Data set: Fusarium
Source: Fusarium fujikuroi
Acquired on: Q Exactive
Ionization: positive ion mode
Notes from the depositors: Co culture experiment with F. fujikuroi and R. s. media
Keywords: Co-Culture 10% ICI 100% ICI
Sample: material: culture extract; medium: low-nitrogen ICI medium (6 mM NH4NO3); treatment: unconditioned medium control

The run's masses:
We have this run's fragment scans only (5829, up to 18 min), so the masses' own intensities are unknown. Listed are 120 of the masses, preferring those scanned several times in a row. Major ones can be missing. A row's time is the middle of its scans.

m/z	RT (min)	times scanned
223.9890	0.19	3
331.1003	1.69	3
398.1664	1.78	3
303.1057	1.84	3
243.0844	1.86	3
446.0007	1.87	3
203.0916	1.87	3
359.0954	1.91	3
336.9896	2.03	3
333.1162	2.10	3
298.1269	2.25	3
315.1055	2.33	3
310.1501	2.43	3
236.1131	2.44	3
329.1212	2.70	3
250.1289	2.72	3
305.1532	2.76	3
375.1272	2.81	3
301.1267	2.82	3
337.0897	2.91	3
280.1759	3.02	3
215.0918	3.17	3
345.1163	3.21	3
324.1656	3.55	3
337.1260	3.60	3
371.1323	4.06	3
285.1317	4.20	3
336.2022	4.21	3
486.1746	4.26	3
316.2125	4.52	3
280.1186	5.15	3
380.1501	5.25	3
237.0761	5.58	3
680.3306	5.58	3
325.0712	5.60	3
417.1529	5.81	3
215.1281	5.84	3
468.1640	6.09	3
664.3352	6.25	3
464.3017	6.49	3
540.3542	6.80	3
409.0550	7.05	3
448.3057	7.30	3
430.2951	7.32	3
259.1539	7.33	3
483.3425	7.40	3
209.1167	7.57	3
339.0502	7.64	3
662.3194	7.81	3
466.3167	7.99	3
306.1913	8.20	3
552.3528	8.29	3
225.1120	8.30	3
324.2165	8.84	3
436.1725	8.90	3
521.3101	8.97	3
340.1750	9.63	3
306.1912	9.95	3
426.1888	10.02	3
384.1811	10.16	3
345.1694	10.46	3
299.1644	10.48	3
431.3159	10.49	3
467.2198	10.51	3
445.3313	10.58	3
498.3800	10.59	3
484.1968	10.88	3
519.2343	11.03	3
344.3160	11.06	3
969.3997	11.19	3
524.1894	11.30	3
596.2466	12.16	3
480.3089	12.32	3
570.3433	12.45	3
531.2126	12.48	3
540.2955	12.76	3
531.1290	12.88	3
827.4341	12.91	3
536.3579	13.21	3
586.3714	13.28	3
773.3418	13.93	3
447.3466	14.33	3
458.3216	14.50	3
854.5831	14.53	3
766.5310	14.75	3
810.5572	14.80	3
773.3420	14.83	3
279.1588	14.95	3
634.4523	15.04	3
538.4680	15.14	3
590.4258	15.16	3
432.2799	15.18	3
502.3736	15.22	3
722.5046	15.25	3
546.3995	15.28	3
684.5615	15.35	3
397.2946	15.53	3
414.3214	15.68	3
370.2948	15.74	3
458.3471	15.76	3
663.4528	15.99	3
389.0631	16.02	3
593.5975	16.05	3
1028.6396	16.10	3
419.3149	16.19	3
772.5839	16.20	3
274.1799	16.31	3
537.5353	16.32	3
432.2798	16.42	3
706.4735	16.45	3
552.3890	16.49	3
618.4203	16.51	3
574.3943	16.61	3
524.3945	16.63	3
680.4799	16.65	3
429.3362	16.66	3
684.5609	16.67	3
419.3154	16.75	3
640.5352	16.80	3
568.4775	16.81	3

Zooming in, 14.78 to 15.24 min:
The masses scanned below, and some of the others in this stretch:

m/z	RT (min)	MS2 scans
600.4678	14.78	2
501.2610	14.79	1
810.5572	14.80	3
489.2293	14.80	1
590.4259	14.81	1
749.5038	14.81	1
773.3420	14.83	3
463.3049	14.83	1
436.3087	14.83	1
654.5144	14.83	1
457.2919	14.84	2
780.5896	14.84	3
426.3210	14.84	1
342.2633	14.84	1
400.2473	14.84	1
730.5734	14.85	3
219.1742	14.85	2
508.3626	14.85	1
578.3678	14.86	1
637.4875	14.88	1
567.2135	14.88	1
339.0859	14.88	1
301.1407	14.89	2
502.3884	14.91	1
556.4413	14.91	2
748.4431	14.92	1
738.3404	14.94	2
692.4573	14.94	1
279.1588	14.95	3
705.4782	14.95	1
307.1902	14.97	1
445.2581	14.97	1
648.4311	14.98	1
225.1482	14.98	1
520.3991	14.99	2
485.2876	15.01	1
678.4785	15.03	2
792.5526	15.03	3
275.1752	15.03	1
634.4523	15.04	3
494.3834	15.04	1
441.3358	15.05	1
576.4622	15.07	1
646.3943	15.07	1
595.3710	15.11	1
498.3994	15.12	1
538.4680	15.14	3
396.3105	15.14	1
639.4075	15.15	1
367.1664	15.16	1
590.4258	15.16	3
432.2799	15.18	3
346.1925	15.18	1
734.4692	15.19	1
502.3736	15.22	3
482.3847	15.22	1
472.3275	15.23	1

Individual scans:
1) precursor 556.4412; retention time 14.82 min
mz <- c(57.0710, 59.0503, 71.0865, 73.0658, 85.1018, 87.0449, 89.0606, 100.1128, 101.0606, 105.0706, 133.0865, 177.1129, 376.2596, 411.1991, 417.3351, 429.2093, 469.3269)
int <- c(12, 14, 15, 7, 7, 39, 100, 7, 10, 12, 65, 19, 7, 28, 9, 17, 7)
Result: Tentatively Octaethylene glycol monododecyl ether, CCCCCCCCCCCCOCCOCCOCCOCCOCCOCCOCCOCCO or a related isomer (C28H58O9, [M+NH4]+). Likely class: Organooxygen compounds.
Peaks: 177.1129 = C8H17O4+; 133.0865 = C6H13O3+; 105.0706 = C8H9+; 101.0606 = C5H9O2+; 89.0606 = C4H9O2+; 87.0449 = C4H7O2+; 85.1018 = C6H13+; 73.0658 = C4H9O+; 71.0865 = C5H11+; 59.0503 = C3H7O+; 57.0710 = C4H9+

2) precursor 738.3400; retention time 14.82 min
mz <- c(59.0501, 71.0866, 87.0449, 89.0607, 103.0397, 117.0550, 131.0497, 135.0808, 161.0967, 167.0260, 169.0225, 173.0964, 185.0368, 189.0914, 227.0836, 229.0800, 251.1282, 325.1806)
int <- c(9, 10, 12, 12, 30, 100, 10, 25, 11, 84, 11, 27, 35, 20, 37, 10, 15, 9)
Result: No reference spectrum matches. Formula: undetermined. Fragments with one fitting formula: 135.0808 C9H11O+, 117.0550 C5H9O3+, 103.0397 C4H7O3+, 89.0607 C4H9O2+, 87.0449 C4H7O2+, 59.0501 C3H7O+.

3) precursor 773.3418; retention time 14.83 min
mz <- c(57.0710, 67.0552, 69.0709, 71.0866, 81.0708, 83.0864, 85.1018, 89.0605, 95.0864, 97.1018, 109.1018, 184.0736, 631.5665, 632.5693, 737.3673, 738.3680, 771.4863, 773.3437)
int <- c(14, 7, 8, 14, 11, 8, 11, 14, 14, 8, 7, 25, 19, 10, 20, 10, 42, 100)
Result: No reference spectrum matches. Formula: undetermined. Mass differences fit HCl to 737.3673. Fragments with one fitting formula: 109.1018 C8H13+, 97.1018 C7H13+, 95.0864 C7H11+, 89.0605 C4H9O2+, 85.1018 C6H13+, 83.0864 C6H11+, 81.0708 C6H9+, 71.0866 C5H11+, 67.0552 C5H7+. Commonly read as 89.0605 (polyethylene glycol unit), though other structures fit.

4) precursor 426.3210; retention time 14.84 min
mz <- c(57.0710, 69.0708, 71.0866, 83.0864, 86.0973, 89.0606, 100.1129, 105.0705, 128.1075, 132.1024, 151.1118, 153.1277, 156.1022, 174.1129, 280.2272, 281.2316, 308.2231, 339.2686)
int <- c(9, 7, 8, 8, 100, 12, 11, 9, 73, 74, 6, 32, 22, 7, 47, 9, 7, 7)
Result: Tentative composition C24H44NO5+.
Peaks: 308.2231 = C18H30NO3+; 280.2272 = C17H30NO2+; 174.1129 = C8H16NO3+; 156.1022 = C8H14NO2+; 153.1277 = C10H17O+; 151.1118 = C10H15O+; 132.1024 = C6H14NO2+; 128.1075 = C7H14NO+; 105.0705 = C8H9+; 100.1129 = C6H14N+; 86.0973 = C5H12N+; 83.0864 = C6H11+; 71.0866 = C5H11+; 69.0708 = C5H9+; 57.0710 = C4H9+

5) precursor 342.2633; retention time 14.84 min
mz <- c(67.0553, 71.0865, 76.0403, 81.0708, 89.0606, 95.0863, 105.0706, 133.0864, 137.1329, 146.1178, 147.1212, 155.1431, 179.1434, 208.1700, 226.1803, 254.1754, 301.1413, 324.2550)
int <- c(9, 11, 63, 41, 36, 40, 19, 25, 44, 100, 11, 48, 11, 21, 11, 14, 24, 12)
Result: Ion formula C19H36NO4+; adduct and structure open. Likely class: Carboxylic acids and derivatives.
Peaks: 324.2550 = C19H34NO3+ loss of H2O; 254.1754 = C14H24NO3+ loss of C5H12O; 226.1803 = C13H24NO2+; 208.1700 = C13H22NO+; 179.1434 = C12H19O+; 155.1431 = C10H19O+; 146.1178 = C7H16NO2+; 137.1329 = C10H17+; 105.0706 = C8H9+; 95.0863 = C7H11+; 81.0708 = C6H9+; 76.0403 = C2H6NO2+; 71.0865 = C5H11+; 67.0553 = C5H7+

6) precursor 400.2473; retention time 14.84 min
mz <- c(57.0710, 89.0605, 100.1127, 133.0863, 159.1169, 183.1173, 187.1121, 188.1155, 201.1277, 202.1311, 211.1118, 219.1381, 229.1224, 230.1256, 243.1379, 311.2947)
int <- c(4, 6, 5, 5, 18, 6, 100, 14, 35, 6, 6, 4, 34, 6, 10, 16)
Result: Likely formula C24H30O4 ([M+NH4]+, ion C24H34NO4+).
Peaks: 243.1379 = C16H19O2+; 229.1224 = C15H17O2+; 219.1381 = C14H19O2+; 211.1118 = C15H15O+; 201.1277 = C14H17O+; 187.1121 = C13H15O+; 183.1173 = C14H15+; 159.1169 = C12H15+; 57.0710 = C4H9+

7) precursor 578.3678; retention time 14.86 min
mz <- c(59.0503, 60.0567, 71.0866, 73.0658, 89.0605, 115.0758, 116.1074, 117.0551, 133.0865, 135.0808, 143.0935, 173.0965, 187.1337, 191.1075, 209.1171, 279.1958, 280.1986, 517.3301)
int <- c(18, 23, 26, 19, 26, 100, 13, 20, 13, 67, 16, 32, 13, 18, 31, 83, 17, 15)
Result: Tentative composition C32H52NO8+. This ion alone may not settle the call.
Peaks: 279.1958 = C17H27O3+; 209.1171 = C12H17O3+; 191.1075 = C12H15O2+; 187.1337 = C10H19O3+; 173.0965 = C12H13O+; 135.0808 = C9H11O+; 117.0551 = C5H9O3+; 115.0758 = C6H11O2+; 73.0658 = C4H9O+; 71.0866 = C5H11+; 59.0503 = C3H7O+

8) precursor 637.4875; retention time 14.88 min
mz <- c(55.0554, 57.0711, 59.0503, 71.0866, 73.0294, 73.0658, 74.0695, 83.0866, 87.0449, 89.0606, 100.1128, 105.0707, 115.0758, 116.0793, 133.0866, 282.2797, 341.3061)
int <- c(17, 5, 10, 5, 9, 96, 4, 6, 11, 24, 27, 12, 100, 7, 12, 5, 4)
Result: Tentative composition C34H69O10+.
Peaks: 341.3061 = C21H41O3+; 115.0758 = C6H11O2+; 105.0707 = C8H9+; 87.0449 = C4H7O2+; 83.0866 = C6H11+; 73.0658 = C4H9O+; 73.0294 = C3H5O2+; 71.0866 = C5H11+; 59.0503 = C3H7O+

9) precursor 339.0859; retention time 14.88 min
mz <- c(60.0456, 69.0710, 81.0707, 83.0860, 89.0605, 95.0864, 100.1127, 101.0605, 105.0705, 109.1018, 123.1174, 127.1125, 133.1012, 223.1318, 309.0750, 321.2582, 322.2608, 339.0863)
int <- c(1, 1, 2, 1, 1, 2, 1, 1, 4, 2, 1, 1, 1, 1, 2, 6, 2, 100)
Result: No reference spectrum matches. Formula: undetermined. Fragments with one fitting formula: 133.1012 C10H13+, 127.1125 C8H15O+, 123.1174 C9H15+, 109.1018 C8H13+, 105.0705 C8H9+, 101.0605 C5H9O2+, 100.1127 C6H14N+, 95.0864 C7H11+, 89.0605 C4H9O2+, 83.0860 C6H11+, 81.0707 C6H9+.

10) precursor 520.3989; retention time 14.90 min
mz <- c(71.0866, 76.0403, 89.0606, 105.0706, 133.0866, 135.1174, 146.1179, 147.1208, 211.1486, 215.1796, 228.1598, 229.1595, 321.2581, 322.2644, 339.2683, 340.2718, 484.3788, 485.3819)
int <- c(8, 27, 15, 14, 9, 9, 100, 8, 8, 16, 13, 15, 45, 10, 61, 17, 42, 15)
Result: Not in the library, but it fragments like Ile-DCA (CCC(C)C(NC(=O)CCC(C)C1CCC2C3CCC4CC(O)CCC4(C)C3CC(O)C12C)C(=O)O) offset by +14.0157 = +CH2. Formula C31H53NO5, [M+H]+. Likely change: one more CH2 (methylated form or homolog). The formula is firmer than the structure.
Peaks: 484.3788 = C31H50NO3+ loss of 2 H2O; 229.1595 = C16H21O+; 228.1598 = C12H22NO3+; 215.1796 = C16H23+; 211.1486 = C16H19+; 146.1179 = C7H16NO2+; 135.1174 = C10H15+; 105.0706 = C8H9+

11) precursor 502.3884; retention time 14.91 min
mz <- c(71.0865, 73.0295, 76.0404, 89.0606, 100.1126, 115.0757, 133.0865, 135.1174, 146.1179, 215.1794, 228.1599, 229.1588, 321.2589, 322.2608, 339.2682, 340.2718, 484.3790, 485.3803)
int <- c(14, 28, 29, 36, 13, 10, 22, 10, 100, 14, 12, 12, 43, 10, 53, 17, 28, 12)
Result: Level 3: related to the [M+H-H2O]+ ion of Ile-DCA, CCC(C)C(NC(=O)CCC(C)C1CCC2C3CCC4CC(O)CCC4(C)C3CC(O)C12C)C(=O)O, with +CH2 (+14.0157 Da). That gives C31H52NO4+. Treat the relationship as a lead only.
Peaks: 484.3790 = C31H50NO3+ loss of H2O; 339.2682 = C24H35O+; 229.1588 = C16H21O+; 228.1599 = C12H22NO3+; 215.1794 = C16H23+; 146.1179 = C7H16NO2+; 135.1174 = C10H15+; 100.1126 = C6H14N+

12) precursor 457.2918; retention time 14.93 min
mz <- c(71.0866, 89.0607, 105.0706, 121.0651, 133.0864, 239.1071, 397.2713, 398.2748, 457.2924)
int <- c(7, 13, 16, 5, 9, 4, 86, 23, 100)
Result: Likely formula C26H42O5 ([M+Na]+, ion C26H42NaO5+).
Peaks: 457.2924 = C26H42NaO5+ (precursor); 397.2713 = C24H38NaO3+ loss of C2H4O2; 239.1071 = C16H15O2+; 121.0651 = C8H9O+; 105.0706 = C8H9+; 71.0866 = C5H11+

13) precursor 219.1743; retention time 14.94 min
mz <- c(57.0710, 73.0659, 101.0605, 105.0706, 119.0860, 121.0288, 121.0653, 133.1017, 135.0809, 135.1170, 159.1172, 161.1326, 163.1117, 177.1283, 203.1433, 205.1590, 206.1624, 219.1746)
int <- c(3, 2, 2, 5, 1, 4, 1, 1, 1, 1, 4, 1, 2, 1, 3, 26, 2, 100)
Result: Ion formula C15H23O+; adduct and structure open.
Candidates for C15H24O2 [M+H-H2O]+, with the chance of each: 2,6-di-tert-butyl-4-methoxyphenol, COc1cc(C(C)(C)C)c(O)c(C(C)(C)C)c1, p=0.12; 3,5-Di-tert-butyl-4-hydroxybenzyl alcohol, CC(C)(C)c1cc(CO)cc(C(C)(C)C)c1O, p=0.10; not listed, p=0.78
Peaks: 219.1746 = C15H23O+ (precursor); 205.1590 = C14H21O+ loss of CH2; 203.1433 = C14H19O+ loss of CH4; 177.1283 = C12H17O+ loss of C3H6; 163.1117 = C11H15O+ loss of C4H8; 161.1326 = C12H17+ loss of C3H6O; 159.1172 = C12H15+ loss of C3H8O; 135.1170 = C10H15+ loss of C5H8O; 135.0809 = C9H11O+ loss of C6H12; 133.1017 = C10H13+ loss of C5H10O; 121.0653 = C8H9O+ loss of C7H14; 119.0860 = C9H11+; 105.0706 = C8H9+; 73.0659 = C4H9O+; 57.0710 = C4H9+

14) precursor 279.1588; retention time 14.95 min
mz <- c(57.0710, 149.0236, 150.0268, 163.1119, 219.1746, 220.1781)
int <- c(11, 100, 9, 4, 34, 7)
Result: Likely formula C16H22O4 ([M+H]+, ion C16H23O4+). Likely class: Benzene and substituted derivatives.
Peaks: 163.1119 = C11H15O+; 149.0236 = C8H5O3+; 57.0710 = C4H9+

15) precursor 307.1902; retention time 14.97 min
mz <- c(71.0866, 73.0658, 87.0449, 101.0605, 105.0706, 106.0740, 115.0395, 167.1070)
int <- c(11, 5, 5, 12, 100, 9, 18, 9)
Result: Likely formula C18H26O4 ([M+H]+, ion C18H27O4+).
Peaks: 167.1070 = C10H15O2+; 115.0395 = C5H7O3+; 105.0706 = C8H9+; 101.0605 = C5H9O2+; 87.0449 = C4H7O2+; 73.0658 = C4H9O+; 71.0866 = C5H11+

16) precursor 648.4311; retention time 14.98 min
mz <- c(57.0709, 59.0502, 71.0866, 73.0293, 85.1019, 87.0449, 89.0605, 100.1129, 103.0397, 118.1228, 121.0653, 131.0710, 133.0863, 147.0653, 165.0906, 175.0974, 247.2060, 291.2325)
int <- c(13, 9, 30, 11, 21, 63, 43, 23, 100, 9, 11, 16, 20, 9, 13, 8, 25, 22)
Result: Ion formula C33H62NO11+; adduct and structure open.
Peaks: 291.2325 = C19H31O2+; 247.2060 = C17H27O+; 175.0974 = C8H15O4+; 165.0906 = C10H13O2+; 147.0653 = C6H11O4+; 133.0863 = C6H13O3+; 131.0710 = C6H11O3+; 121.0653 = C8H9O+; 103.0397 = C4H7O3+; 89.0605 = C4H9O2+; 87.0449 = C4H7O2+; 85.1019 = C6H13+; 73.0293 = C3H5O2+; 71.0866 = C5H11+; 59.0502 = C3H7O+; 57.0709 = C4H9+

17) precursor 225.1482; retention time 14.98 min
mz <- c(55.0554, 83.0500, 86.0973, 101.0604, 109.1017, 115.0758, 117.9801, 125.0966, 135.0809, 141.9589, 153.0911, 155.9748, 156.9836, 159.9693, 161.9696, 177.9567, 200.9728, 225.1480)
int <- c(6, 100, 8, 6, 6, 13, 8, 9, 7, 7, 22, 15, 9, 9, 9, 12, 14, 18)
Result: Tentative composition C13H21O3+.
Peaks: 225.1480 = C13H21O3+ (precursor); 153.0911 = C9H13O2+ loss of C4H8O; 135.0809 = C9H11O+ loss of C4H10O2; 125.0966 = C8H13O+; 115.0758 = C6H11O2+; 109.1017 = C8H13+; 101.0604 = C5H9O2+; 83.0500 = C5H7O+; 55.0554 = C4H7+

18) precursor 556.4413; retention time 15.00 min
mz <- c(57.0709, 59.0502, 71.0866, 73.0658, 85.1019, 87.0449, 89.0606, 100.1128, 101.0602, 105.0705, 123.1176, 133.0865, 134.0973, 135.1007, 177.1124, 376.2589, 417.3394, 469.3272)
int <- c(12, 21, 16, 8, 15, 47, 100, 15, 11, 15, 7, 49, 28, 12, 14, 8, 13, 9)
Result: Ion formula C28H62NO9+; adduct and structure open.
Peaks: 177.1124 = C8H17O4+; 133.0865 = C6H13O3+; 123.1176 = C9H15+; 105.0705 = C8H9+; 101.0602 = C5H9O2+; 89.0606 = C4H9O2+; 87.0449 = C4H7O2+; 85.1019 = C6H13+; 73.0658 = C4H9O+; 71.0866 = C5H11+; 59.0502 = C3H7O+; 57.0709 = C4H9+

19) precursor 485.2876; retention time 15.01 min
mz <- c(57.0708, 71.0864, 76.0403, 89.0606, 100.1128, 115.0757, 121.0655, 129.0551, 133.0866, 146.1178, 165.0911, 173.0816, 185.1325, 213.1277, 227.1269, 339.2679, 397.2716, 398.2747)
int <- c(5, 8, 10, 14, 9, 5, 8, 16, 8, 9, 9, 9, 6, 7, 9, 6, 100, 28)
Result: Tentative composition C27H42NaO6+. This ion alone may not settle the call.
Peaks: 397.2716 = C24H38NaO3+ loss of C3H4O3; 227.1269 = C10H20NaO4+; 213.1277 = C15H17O+; 185.1325 = C14H17+; 173.0816 = C8H13O4+; 165.0911 = C10H13O2+; 129.0551 = C6H9O3+; 121.0655 = C8H9O+; 115.0757 = C6H11O2+; 71.0864 = C5H11+; 57.0708 = C4H9+

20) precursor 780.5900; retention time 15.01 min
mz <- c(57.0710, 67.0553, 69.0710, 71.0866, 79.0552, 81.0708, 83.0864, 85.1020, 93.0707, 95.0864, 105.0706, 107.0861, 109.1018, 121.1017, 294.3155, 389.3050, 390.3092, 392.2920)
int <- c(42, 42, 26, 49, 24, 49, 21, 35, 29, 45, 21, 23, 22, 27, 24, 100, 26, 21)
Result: Ion formula C45H83NO7P+; adduct and structure open. Likely class: Glycerophospholipids.
Peaks: 392.2920 = C20H43NO4P+; 389.3050 = C25H41O3+; 294.3155 = C20H40N+; 121.1017 = C9H13+; 109.1018 = C8H13+; 107.0861 = C8H11+; 105.0706 = C8H9+; 95.0864 = C7H11+; 93.0707 = C7H9+; 85.1020 = C6H13+; 83.0864 = C6H11+; 81.0708 = C6H9+; 79.0552 = C6H7+; 71.0866 = C5H11+; 69.0710 = C5H9+; 67.0553 = C5H7+; 57.0710 = C4H9+

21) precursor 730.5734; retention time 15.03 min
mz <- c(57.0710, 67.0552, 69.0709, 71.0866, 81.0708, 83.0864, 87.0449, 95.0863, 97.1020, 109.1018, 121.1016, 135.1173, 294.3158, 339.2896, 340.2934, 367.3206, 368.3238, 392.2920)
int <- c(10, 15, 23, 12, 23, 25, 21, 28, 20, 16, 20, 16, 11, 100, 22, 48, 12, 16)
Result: Ion formula C41H81NO7P+; adduct and structure open. Likely class: Glycerophospholipids.
Peaks: 392.2920 = C20H43NO4P+; 367.3206 = C23H43O3+; 339.2896 = C21H39O3+; 294.3158 = C20H40N+; 135.1173 = C10H15+; 121.1016 = C9H13+; 109.1018 = C8H13+; 97.1020 = C7H13+; 95.0863 = C7H11+; 87.0449 = C4H7O2+; 83.0864 = C6H11+; 81.0708 = C6H9+; 71.0866 = C5H11+; 69.0709 = C5H9+; 67.0552 = C5H7+; 57.0710 = C4H9+

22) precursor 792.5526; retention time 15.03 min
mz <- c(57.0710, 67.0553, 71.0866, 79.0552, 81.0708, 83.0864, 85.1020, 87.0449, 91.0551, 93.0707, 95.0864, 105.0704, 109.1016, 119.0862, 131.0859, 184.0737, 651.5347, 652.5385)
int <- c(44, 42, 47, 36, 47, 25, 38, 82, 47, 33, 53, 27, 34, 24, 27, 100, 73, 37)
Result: Ion formula C45H79NO8P+; adduct and structure open. Likely class: Glycerophospholipids.
Peaks: 184.0737 = C5H15NO4P+; 131.0859 = C10H11+; 119.0862 = C9H11+; 109.1016 = C8H13+; 105.0704 = C8H9+; 95.0864 = C7H11+; 93.0707 = C7H9+; 91.0551 = C7H7+; 87.0449 = C4H7O2+; 85.1020 = C6H13+; 83.0864 = C6H11+; 81.0708 = C6H9+; 79.0552 = C6H7+; 71.0866 = C5H11+; 67.0553 = C5H7+; 57.0710 = C4H9+

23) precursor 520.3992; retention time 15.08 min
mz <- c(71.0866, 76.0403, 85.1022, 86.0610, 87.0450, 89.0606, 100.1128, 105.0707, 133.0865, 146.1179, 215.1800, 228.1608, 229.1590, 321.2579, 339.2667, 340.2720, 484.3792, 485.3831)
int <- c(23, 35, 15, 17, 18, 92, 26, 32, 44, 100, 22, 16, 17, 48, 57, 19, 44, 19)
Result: Likely formula C31H53NO5 ([M+H]+, ion C31H54NO5+).
Peaks: 484.3792 = C31H50NO3+ loss of 2 H2O; 229.1590 = C16H21O+; 228.1608 = C12H22NO3+; 215.1800 = C16H23+; 146.1179 = C7H16NO2+; 105.0707 = C8H9+; 100.1128 = C6H14N+; 87.0450 = C4H7O2+; 86.0610 = C4H8NO+; 85.1022 = C6H13+; 76.0403 = C2H6NO2+; 71.0866 = C5H11+

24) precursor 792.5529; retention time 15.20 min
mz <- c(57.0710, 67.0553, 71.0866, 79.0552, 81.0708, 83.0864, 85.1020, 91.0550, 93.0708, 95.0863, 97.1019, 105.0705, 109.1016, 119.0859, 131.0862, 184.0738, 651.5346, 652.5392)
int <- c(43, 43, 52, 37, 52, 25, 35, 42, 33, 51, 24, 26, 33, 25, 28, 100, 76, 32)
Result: Ion formula C45H79NO8P+; adduct and structure open. Likely class: Glycerophospholipids.
Peaks: 184.0738 = C5H15NO4P+; 131.0862 = C10H11+; 119.0859 = C9H11+; 109.1016 = C8H13+; 105.0705 = C8H9+; 97.1019 = C7H13+; 95.0863 = C7H11+; 93.0708 = C7H9+; 91.0550 = C7H7+; 85.1020 = C6H13+; 83.0864 = C6H11+; 81.0708 = C6H9+; 79.0552 = C6H7+; 71.0866 = C5H11+; 67.0553 = C5H7+; 57.0710 = C4H9+

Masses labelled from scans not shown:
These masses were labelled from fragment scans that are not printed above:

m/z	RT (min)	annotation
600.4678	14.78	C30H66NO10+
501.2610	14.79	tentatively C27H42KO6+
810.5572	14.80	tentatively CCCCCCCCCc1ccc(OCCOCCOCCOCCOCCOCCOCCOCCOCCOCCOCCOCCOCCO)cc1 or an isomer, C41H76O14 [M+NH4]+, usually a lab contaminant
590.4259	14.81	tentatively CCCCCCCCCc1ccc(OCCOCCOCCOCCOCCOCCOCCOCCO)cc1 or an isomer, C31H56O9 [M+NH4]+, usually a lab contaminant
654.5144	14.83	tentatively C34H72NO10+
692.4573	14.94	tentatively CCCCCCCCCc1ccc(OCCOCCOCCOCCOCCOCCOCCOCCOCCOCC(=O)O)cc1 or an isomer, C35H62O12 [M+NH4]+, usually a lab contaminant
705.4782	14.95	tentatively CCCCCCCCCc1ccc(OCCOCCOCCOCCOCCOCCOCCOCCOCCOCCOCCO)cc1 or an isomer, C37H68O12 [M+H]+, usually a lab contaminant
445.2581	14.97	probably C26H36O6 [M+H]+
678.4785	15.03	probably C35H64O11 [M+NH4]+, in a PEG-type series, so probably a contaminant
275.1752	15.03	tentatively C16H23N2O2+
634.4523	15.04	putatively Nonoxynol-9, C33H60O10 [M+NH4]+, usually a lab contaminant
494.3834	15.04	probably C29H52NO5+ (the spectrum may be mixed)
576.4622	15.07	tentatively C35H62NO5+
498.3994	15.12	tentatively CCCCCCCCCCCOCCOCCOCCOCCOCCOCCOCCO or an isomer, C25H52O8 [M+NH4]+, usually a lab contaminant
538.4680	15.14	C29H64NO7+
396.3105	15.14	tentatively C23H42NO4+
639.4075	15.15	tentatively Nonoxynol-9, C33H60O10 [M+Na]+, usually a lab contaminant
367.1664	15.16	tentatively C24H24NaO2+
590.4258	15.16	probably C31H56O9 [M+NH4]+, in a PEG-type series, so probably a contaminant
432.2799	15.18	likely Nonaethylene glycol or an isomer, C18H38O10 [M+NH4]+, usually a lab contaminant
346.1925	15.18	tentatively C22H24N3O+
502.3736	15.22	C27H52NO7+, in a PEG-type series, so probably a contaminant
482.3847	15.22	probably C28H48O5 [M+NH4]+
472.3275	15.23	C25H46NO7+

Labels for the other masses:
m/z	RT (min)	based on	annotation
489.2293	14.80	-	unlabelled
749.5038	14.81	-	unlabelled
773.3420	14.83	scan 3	unlabelled
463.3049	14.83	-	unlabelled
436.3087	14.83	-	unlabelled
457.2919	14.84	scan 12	probably C26H42O5 [M+Na]+
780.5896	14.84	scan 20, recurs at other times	C45H83NO7P+ (perhaps background, or a peak's tail)
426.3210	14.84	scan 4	tentatively C24H44NO5+
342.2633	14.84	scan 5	C19H36NO4+
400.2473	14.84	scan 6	probably C24H30O4 [M+NH4]+
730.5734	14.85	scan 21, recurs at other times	C41H81NO7P+ (perhaps background, or a peak's tail)
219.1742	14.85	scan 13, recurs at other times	C15H23O+ (perhaps background, or a peak's tail)
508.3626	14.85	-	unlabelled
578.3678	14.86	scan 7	tentatively C32H52NO8+
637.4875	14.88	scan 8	tentatively C34H69O10+
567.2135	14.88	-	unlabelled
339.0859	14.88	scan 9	unlabelled
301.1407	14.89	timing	probably [M+Na]+ of the molecule that gives 279.1588 (C16H22O4)
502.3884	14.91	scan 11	C31H52NO4+
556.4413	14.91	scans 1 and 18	tentatively Octaethylene glycol monododecyl ether or an isomer, C28H58O9 [M+NH4]+, usually a lab contaminant
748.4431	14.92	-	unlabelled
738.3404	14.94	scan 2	unlabelled
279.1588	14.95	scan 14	probably C16H22O4 [M+H]+
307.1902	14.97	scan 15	probably C18H26O4 [M+H]+
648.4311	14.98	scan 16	C33H62NO11+
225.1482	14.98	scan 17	tentatively C13H21O3+
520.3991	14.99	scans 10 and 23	probably C31H53NO5 [M+H]+
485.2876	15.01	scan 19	tentatively C27H42NaO6+
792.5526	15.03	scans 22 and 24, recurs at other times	C45H79NO8P+ (perhaps background, or a peak's tail)
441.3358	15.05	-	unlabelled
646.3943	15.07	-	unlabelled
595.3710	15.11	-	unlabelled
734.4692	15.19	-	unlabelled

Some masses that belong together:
- At 14.95 min, 2 masses probably come from one molecule, C16H22O4: 279.1588 [M+H]+ and 301.1407 [M+Na]+.